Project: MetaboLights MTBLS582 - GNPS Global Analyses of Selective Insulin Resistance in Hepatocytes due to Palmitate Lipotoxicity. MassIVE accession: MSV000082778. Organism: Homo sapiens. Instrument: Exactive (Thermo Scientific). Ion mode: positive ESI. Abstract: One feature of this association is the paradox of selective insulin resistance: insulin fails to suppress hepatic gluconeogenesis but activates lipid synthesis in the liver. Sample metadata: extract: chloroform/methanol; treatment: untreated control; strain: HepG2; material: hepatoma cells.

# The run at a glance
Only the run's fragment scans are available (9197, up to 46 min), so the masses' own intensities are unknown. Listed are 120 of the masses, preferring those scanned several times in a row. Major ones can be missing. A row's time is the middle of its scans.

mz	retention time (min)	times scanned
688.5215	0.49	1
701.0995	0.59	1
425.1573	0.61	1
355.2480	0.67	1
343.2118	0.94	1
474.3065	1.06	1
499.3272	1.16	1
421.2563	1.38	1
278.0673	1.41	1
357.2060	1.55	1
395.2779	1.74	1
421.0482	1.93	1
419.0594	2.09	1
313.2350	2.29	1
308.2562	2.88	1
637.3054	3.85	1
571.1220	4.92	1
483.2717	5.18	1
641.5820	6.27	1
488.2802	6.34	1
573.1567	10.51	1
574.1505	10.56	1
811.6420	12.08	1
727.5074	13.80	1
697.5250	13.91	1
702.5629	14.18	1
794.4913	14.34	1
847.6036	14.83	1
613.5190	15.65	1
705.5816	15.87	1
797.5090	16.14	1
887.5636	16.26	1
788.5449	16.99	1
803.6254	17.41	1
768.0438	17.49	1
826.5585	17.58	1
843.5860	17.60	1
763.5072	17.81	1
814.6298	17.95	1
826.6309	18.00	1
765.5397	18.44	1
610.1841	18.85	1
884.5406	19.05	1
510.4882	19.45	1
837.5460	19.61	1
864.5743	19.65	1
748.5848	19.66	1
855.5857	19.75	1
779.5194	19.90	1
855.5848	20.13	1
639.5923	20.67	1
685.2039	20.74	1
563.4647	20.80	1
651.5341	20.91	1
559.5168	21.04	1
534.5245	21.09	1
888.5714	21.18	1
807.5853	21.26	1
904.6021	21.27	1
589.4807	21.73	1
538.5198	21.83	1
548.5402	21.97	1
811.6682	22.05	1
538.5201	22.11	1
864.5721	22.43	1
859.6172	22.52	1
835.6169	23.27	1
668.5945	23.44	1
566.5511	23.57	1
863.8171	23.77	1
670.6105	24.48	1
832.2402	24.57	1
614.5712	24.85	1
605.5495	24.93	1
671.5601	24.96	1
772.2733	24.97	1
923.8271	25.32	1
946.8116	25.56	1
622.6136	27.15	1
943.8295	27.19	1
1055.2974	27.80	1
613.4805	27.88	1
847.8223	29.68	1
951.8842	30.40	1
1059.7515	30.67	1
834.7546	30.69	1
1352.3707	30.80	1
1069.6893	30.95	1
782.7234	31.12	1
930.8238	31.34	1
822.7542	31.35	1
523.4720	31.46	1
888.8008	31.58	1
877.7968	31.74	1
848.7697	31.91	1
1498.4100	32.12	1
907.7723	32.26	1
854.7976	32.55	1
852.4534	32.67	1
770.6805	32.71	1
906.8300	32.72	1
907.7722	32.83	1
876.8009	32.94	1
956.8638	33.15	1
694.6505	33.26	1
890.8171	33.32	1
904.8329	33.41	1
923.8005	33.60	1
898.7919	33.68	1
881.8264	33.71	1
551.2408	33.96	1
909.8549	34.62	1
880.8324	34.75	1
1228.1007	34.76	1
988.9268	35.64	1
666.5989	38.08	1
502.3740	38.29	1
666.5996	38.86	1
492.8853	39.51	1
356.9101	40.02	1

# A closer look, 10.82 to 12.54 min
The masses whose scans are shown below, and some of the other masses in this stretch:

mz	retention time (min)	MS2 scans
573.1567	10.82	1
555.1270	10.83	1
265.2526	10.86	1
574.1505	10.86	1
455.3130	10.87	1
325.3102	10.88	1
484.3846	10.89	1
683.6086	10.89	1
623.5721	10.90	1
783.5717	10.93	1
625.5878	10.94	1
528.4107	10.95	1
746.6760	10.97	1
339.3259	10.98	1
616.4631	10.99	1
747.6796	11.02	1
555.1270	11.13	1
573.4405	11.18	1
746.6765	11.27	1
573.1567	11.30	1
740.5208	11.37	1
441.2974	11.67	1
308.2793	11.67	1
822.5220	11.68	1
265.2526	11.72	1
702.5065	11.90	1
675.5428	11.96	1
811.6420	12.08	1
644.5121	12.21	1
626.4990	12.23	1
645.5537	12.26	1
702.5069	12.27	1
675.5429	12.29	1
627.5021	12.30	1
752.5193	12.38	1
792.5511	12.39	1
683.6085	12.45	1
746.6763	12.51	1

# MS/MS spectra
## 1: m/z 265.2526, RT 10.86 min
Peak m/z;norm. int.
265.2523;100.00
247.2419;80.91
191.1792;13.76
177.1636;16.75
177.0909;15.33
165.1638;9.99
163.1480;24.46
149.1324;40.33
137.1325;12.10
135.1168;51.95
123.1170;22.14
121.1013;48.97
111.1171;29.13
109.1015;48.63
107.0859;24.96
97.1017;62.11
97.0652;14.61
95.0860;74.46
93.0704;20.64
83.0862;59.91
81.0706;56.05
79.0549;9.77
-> The ion is C18H33O+. (p = 1.00). Likely class: Fatty Acyls.
Assigned peaks:
- m/z 265.2523 C18H33O+ precursor
- m/z 191.1792 C14H23+ (C4H10O lost)
- m/z 177.1636 C13H21+ (C5H12O lost)
- m/z 165.1638 C12H21+
- m/z 163.1480 C12H19+
- m/z 149.1324 C11H17+
- m/z 137.1325 C10H17+
- m/z 135.1168 C10H15+
- m/z 123.1170 C9H15+
- m/z 121.1013 C9H13+
- m/z 111.1171 C8H15+
- m/z 109.1015 C8H13+
- m/z 107.0859 C8H11+
- m/z 97.1017 C7H13+
- m/z 97.0652 C6H9O+
- m/z 95.0860 C7H11+
- m/z 93.0704 C7H9+
- m/z 83.0862 C6H11+
- m/z 81.0706 C6H9+
- m/z 79.0549 C6H7+

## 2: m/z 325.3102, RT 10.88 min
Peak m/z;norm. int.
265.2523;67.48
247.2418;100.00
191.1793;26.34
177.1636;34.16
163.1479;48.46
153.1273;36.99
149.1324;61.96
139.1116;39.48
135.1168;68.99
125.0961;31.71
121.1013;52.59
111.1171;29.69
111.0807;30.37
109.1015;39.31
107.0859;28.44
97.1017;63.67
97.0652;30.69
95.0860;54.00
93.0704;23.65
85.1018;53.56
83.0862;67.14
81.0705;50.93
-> The ion is C21H41O2+. (p = 1.00).
Assigned peaks:
- m/z 177.1636 C13H21+
- m/z 163.1479 C12H19+
- m/z 153.1273 C10H17O+
- m/z 149.1324 C11H17+
- m/z 139.1116 C9H15O+
- m/z 135.1168 C10H15+
- m/z 125.0961 C8H13O+
- m/z 121.1013 C9H13+
- m/z 111.1171 C8H15+
- m/z 111.0807 C7H11O+
- m/z 109.1015 C8H13+
- m/z 107.0859 C8H11+
- m/z 97.1017 C7H13+
- m/z 97.0652 C6H9O+
- m/z 95.0860 C7H11+
- m/z 93.0704 C7H9+
- m/z 85.1018 C6H13+
- m/z 83.0862 C6H11+
- m/z 81.0705 C6H9+

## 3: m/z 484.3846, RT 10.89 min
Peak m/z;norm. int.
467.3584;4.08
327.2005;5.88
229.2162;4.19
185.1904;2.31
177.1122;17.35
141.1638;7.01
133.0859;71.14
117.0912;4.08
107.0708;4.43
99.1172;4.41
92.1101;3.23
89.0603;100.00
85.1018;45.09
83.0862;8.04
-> Tentatively CCCCCCCCCCOCCOCCOCCOCCOCCOCCOCCO or a related isomer (C24H50O8, [M+NH4]+). (p = 0.54).
Assigned peaks:
- m/z 467.3584 C24H51O8+ (NH3 lost)
- m/z 229.2162 C14H29O2+
- m/z 177.1122 C8H17O4+
- m/z 141.1638 C10H21+
- m/z 133.0859 C6H13O3+
- m/z 117.0912 C6H13O2+
- m/z 107.0708 C4H11O3+
- m/z 99.1172 C7H15+
- m/z 89.0603 C4H9O2+
- m/z 85.1018 C6H13+
- m/z 83.0862 C6H11+

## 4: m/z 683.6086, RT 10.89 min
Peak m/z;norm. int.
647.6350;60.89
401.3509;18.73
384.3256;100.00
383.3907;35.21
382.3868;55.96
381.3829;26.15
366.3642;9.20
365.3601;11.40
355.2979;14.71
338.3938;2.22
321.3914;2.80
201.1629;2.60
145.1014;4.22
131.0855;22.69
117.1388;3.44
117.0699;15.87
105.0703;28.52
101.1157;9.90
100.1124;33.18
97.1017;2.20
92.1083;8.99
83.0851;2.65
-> Losses from the precursor: HCl to 647.6350. Small ions: 131.0855 C10H11+, 117.0699 C9H9+, 105.0703 C8H9+, 100.1124 C6H14N+.

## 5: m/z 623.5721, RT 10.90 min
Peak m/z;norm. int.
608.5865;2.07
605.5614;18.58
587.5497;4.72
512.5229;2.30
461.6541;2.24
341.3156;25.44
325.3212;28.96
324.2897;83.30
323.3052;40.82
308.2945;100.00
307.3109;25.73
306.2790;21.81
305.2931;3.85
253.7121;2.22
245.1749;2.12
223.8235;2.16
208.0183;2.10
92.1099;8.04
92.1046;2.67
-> Likely formula C38H74N2O4 ([M+H]+, ion C38H75N2O4+).

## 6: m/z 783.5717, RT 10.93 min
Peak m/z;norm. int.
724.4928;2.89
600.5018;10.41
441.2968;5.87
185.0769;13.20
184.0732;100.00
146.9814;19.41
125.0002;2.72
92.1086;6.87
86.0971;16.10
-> Ion formula probably C42H82NNaO8P+. The selected precursor is its M+1 isotope peak. (p = 0.86)

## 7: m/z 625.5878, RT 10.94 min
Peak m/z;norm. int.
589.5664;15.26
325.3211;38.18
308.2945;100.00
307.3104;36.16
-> The ion is C38H77N2O4+.

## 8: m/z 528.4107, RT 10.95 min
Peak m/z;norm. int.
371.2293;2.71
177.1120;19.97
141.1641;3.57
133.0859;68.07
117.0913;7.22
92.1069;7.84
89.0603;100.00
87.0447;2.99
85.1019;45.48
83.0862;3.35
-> Tentatively CCCCCCCCCCOCCOCCOCCOCCOCCOCCOCCOCCO or a related isomer (C26H54O9, [M+NH4]+). (p = 0.52). Likely class: Organooxygen compounds.
Possible structures for C26H54O9 [M+NH4]+ (probability):
- CCCCCCCCCCOCCOCCOCCOCCOCCOCCOCCOCCO: 0.47
- CC(C)CCCCCCCOCCOCCOCCOCCOCCOCCOCCOCCO: 0.08
- CCCCCC(CCC)COCCOCCOCCOCCOCCOCCOCCOCCO: 0.04
- other: 0.41
Assigned peaks:
- m/z 177.1120 C8H17O4+
- m/z 133.0859 C6H13O3+
- m/z 117.0913 C6H13O2+
- m/z 89.0603 C4H9O2+
- m/z 85.1019 C6H13+

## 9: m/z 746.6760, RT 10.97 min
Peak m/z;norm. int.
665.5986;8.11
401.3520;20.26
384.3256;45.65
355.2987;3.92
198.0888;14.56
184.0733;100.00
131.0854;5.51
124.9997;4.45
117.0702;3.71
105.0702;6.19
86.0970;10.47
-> Small ions: 105.0702 C8H9+, 86.0970 C5H12N+.

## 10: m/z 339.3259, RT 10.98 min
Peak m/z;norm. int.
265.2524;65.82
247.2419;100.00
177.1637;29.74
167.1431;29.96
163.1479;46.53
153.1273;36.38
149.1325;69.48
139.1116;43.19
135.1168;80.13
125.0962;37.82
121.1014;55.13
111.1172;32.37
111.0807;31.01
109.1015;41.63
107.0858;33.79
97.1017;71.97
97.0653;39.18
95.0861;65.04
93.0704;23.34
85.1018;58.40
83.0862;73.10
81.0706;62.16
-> The ion is C22H43O2+. (p = 1.00).
Assigned peaks:
- m/z 177.1637 C13H21+
- m/z 167.1431 C11H19O+
- m/z 163.1479 C12H19+
- m/z 153.1273 C10H17O+
- m/z 149.1325 C11H17+
- m/z 139.1116 C9H15O+
- m/z 135.1168 C10H15+
- m/z 125.0962 C8H13O+
- m/z 121.1014 C9H13+
- m/z 111.1172 C8H15+
- m/z 111.0807 C7H11O+
- m/z 109.1015 C8H13+
- m/z 107.0858 C8H11+
- m/z 97.1017 C7H13+
- m/z 97.0653 C6H9O+
- m/z 95.0861 C7H11+
- m/z 93.0704 C7H9+
- m/z 85.1018 C6H13+
- m/z 83.0862 C6H11+
- m/z 81.0706 C6H9+

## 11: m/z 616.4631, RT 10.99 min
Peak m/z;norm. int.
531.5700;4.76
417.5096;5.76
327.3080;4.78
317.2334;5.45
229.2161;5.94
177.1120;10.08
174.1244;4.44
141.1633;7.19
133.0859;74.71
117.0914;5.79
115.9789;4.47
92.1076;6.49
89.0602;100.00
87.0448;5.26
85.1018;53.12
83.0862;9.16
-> Tentatively CCCCCCCCCCOCCOCCOCCOCCOCCOCCOCCOCCOCCOCCO or a related isomer (C30H62O11, [M+NH4]+). (p = 0.52).
Possible structures for C30H62O11 [M+NH4]+ (probability):
- CCCCCCCCCCOCCOCCOCCOCCOCCOCCOCCOCCOCCOCCO: 0.36
- other: 0.64
Assigned peaks:
- m/z 317.2334 C17H33O5+
- m/z 229.2161 C14H29O2+
- m/z 177.1120 C8H17O4+
- m/z 133.0859 C6H13O3+
- m/z 117.0914 C6H13O2+
- m/z 89.0602 C4H9O2+
- m/z 87.0448 C4H7O2+
- m/z 85.1018 C6H13+
- m/z 83.0862 C6H11+

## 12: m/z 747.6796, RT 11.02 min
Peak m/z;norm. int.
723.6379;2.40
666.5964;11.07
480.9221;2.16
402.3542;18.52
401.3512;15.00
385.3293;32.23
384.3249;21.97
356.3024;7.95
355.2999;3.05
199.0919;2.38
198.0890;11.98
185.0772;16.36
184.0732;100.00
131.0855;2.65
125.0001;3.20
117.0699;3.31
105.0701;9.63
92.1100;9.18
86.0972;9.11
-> Small ions: 105.0701 C8H9+, 86.0972 C5H12N+.

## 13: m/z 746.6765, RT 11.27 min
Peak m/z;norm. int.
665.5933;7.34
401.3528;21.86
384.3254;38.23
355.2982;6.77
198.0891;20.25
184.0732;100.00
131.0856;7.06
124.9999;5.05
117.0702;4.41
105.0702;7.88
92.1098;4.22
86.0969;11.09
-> Small ions: 131.0856 C10H11+, 105.0702 C8H9+, 86.0969 C5H12N+.

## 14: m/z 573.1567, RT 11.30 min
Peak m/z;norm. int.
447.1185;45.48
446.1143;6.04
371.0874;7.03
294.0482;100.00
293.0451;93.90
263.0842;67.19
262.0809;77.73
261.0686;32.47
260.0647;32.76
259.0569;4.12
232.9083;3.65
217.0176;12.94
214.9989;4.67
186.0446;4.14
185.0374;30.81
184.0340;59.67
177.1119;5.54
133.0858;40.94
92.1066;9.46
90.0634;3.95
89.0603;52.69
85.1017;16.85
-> Small ions: 89.0603 C4H9O2+, 85.1017 C6H13+.

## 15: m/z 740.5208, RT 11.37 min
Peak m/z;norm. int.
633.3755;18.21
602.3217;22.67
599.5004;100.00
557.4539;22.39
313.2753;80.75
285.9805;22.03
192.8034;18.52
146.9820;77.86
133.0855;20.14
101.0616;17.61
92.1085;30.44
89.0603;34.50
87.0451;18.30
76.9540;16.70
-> Ion formula probably C41H75NO8P+. A better scan would help confirm this.

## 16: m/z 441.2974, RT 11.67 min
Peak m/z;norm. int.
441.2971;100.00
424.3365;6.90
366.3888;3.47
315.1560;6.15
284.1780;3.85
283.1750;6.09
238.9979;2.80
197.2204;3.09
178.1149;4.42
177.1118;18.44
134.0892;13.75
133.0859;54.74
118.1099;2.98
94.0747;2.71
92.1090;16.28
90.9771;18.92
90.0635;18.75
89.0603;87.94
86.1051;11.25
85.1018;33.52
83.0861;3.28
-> Tentatively Diisononyl phthalate, CC(C)CCCCCCOC(=O)c1ccccc1C(=O)OCCCCCCC(C)C or a related isomer (C26H42O4, [M+Na]+). (p = 0.56).
Possible structures for C26H42O4 [M+Na]+ (probability):
- Diisononyl phthalate, CC(C)CCCCCCOC(=O)c1ccccc1C(=O)OCCCCCCC(C)C: 0.12
- other: 0.88
Assigned peaks:
- m/z 441.2971 C26H42NaO4+ precursor
- m/z 85.1018 C6H13+

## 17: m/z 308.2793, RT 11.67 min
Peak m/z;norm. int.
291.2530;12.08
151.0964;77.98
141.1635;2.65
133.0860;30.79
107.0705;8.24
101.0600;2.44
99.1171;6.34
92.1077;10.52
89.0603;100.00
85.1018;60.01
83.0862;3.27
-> Tentatively 2-[2-(2-decoxyethoxy)ethoxy]ethanol, CCCCCCCCCCOCCOCCOCCO or a related isomer (C16H34O4, [M+NH4]+). (p = 0.52).
Possible structures for C16H34O4 [M+NH4]+ (probability):
- 2-[2-(2-decoxyethoxy)ethoxy]ethanol, CCCCCCCCCCOCCOCCOCCO: 0.44
- 2-[2-[2-(8-methylnonoxy)ethoxy]ethoxy]ethanol, CC(C)CCCCCCCOCCOCCOCCO: 0.11
- other: 0.45
Assigned peaks:
- m/z 151.0964 C6H15O4+
- m/z 107.0705 C4H11O3+
- m/z 99.1171 C7H15+
- m/z 85.1018 C6H13+

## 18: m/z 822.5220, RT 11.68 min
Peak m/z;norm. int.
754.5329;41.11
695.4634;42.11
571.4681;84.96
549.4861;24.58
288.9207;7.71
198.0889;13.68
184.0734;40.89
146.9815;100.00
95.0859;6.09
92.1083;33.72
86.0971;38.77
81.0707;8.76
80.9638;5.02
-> Small ions: 95.0859 C7H11+, 86.0971 C5H12N+.

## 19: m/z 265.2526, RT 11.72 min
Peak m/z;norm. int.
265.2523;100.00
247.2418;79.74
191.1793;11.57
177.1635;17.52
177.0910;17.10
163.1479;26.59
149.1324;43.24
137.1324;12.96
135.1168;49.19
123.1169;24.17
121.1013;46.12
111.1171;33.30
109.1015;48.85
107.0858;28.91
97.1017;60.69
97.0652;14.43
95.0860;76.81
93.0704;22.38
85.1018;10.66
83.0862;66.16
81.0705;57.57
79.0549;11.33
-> The ion is C18H33O+. (p = 1.00).
Assigned peaks:
- m/z 265.2523 C18H33O+ precursor
- m/z 191.1793 C14H23+ (C4H10O lost)
- m/z 177.1635 C13H21+ (C5H12O lost)
- m/z 163.1479 C12H19+
- m/z 149.1324 C11H17+
- m/z 137.1324 C10H17+
- m/z 135.1168 C10H15+
- m/z 123.1169 C9H15+
- m/z 121.1013 C9H13+
- m/z 111.1171 C8H15+
- m/z 109.1015 C8H13+
- m/z 107.0858 C8H11+
- m/z 97.1017 C7H13+
- m/z 97.0652 C6H9O+
- m/z 95.0860 C7H11+
- m/z 93.0704 C7H9+
- m/z 85.1018 C6H13+
- m/z 83.0862 C6H11+
- m/z 81.0705 C6H9+
- m/z 79.0549 C6H7+

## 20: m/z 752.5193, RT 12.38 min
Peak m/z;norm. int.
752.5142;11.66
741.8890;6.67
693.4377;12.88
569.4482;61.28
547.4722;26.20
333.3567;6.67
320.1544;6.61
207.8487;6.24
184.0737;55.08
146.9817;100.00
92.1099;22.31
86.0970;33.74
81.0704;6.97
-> Likely formula C40H76NO8P ([M+Na]+, ion C40H76NNaO8P+). (p = 0.85).
Assigned peaks:
- m/z 752.5142 C40H76NNaO8P+ precursor
- m/z 547.4722 C33H64NaO4+
- m/z 146.9817 C2H5NaO4P+
- m/z 86.0970 C5H12N+
- m/z 81.0704 C6H9+

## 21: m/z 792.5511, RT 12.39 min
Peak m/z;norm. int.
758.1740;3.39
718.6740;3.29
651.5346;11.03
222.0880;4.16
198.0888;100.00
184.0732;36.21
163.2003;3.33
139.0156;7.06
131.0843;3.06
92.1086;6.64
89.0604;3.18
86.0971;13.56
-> Ion formula probably C43H80NNaO8P+. (p = 0.73).
Assigned peaks:
- m/z 651.5346 C41H72NaO4+
- m/z 222.0880 C6H18NNaO4P+
- m/z 86.0971 C5H12N+

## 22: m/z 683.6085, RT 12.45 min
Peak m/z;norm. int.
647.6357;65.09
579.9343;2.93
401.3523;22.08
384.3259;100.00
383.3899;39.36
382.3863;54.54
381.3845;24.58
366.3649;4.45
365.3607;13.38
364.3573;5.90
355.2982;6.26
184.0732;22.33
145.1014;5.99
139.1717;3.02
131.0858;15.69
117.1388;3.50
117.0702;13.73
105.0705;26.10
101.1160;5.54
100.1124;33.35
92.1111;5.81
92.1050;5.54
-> Losses from the precursor: HCl to 647.6357. Small ions: 145.1014 C11H13+, 131.0858 C10H11+, 117.0702 C9H9+, 105.0705 C8H9+, 100.1124 C6H14N+.

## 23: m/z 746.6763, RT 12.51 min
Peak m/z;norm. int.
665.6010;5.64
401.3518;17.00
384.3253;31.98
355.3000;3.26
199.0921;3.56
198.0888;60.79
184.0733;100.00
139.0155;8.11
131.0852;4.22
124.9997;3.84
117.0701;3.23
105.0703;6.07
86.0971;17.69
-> Small ions: 105.0703 C8H9+, 86.0971 C5H12N+.

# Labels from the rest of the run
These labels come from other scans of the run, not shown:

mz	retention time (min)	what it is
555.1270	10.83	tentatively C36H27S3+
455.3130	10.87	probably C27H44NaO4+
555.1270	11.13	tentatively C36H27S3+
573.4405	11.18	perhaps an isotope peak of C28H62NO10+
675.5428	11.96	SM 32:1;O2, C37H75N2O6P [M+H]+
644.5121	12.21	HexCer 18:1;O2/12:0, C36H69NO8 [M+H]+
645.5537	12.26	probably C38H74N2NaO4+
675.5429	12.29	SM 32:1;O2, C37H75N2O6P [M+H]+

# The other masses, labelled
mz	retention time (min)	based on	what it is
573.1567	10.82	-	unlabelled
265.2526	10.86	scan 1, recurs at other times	C18H33O+ (perhaps background, or a peak's tail)
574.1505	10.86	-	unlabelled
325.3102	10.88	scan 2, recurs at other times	C21H41O2+ (perhaps background, or a peak's tail)
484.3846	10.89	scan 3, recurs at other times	tentatively CCCCCCCCCCOCCOCCOCCOCCOCCOCCOCCO or an isomer, C24H50O8 [M+NH4]+, usually a lab contaminant (perhaps background, or a peak's tail)
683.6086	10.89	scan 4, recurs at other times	unlabelled (perhaps background, or a peak's tail)
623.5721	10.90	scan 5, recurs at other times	probably C38H74N2O4 [M+H]+ (perhaps background, or a peak's tail)
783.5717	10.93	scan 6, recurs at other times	perhaps an isotope peak of C42H82NNaO8P+ (perhaps background, or a peak's tail)
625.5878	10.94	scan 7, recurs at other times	probably C38H77N2O4+ (perhaps background, or a peak's tail)
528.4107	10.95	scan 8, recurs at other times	tentatively CCCCCCCCCCOCCOCCOCCOCCOCCOCCOCCOCCO or an isomer, C26H54O9 [M+NH4]+, usually a lab contaminant (perhaps background, or a peak's tail)
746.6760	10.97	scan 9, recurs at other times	unlabelled (perhaps background, or a peak's tail)
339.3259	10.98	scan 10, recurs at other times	C22H43O2+ (perhaps background, or a peak's tail)
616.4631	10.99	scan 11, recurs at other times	tentatively CCCCCCCCCCOCCOCCOCCOCCOCCOCCOCCOCCOCCOCCO or an isomer, C30H62O11 [M+NH4]+, usually a lab contaminant (perhaps background, or a peak's tail)
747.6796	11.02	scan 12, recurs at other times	unlabelled (perhaps background, or a peak's tail)
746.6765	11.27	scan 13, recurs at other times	unlabelled (perhaps background, or a peak's tail)
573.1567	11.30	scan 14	unlabelled
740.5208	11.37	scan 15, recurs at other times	tentatively C41H75NO8P+ (perhaps background, or a peak's tail)
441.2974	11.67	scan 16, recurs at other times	tentatively Diisononyl phthalate or an isomer, C26H42O4 [M+Na]+, usually a lab contaminant (perhaps background, or a peak's tail)
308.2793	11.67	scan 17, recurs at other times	tentatively 2-[2-(2-decoxyethoxy)ethoxy]ethanol or an isomer, C16H34O4 [M+NH4]+, usually a lab contaminant (perhaps background, or a peak's tail)
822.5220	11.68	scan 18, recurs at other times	unlabelled (perhaps background, or a peak's tail)
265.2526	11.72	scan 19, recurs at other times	C18H33O+ (perhaps background, or a peak's tail)
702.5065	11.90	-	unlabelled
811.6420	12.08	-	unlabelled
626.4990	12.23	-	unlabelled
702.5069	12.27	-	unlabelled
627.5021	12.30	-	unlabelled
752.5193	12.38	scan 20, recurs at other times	probably C40H76NO8P [M+Na]+ (perhaps background, or a peak's tail)
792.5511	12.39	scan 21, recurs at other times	tentatively C43H80NNaO8P+ (perhaps background, or a peak's tail)
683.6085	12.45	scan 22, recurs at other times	unlabelled (perhaps background, or a peak's tail)
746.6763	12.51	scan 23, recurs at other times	unlabelled (perhaps background, or a peak's tail)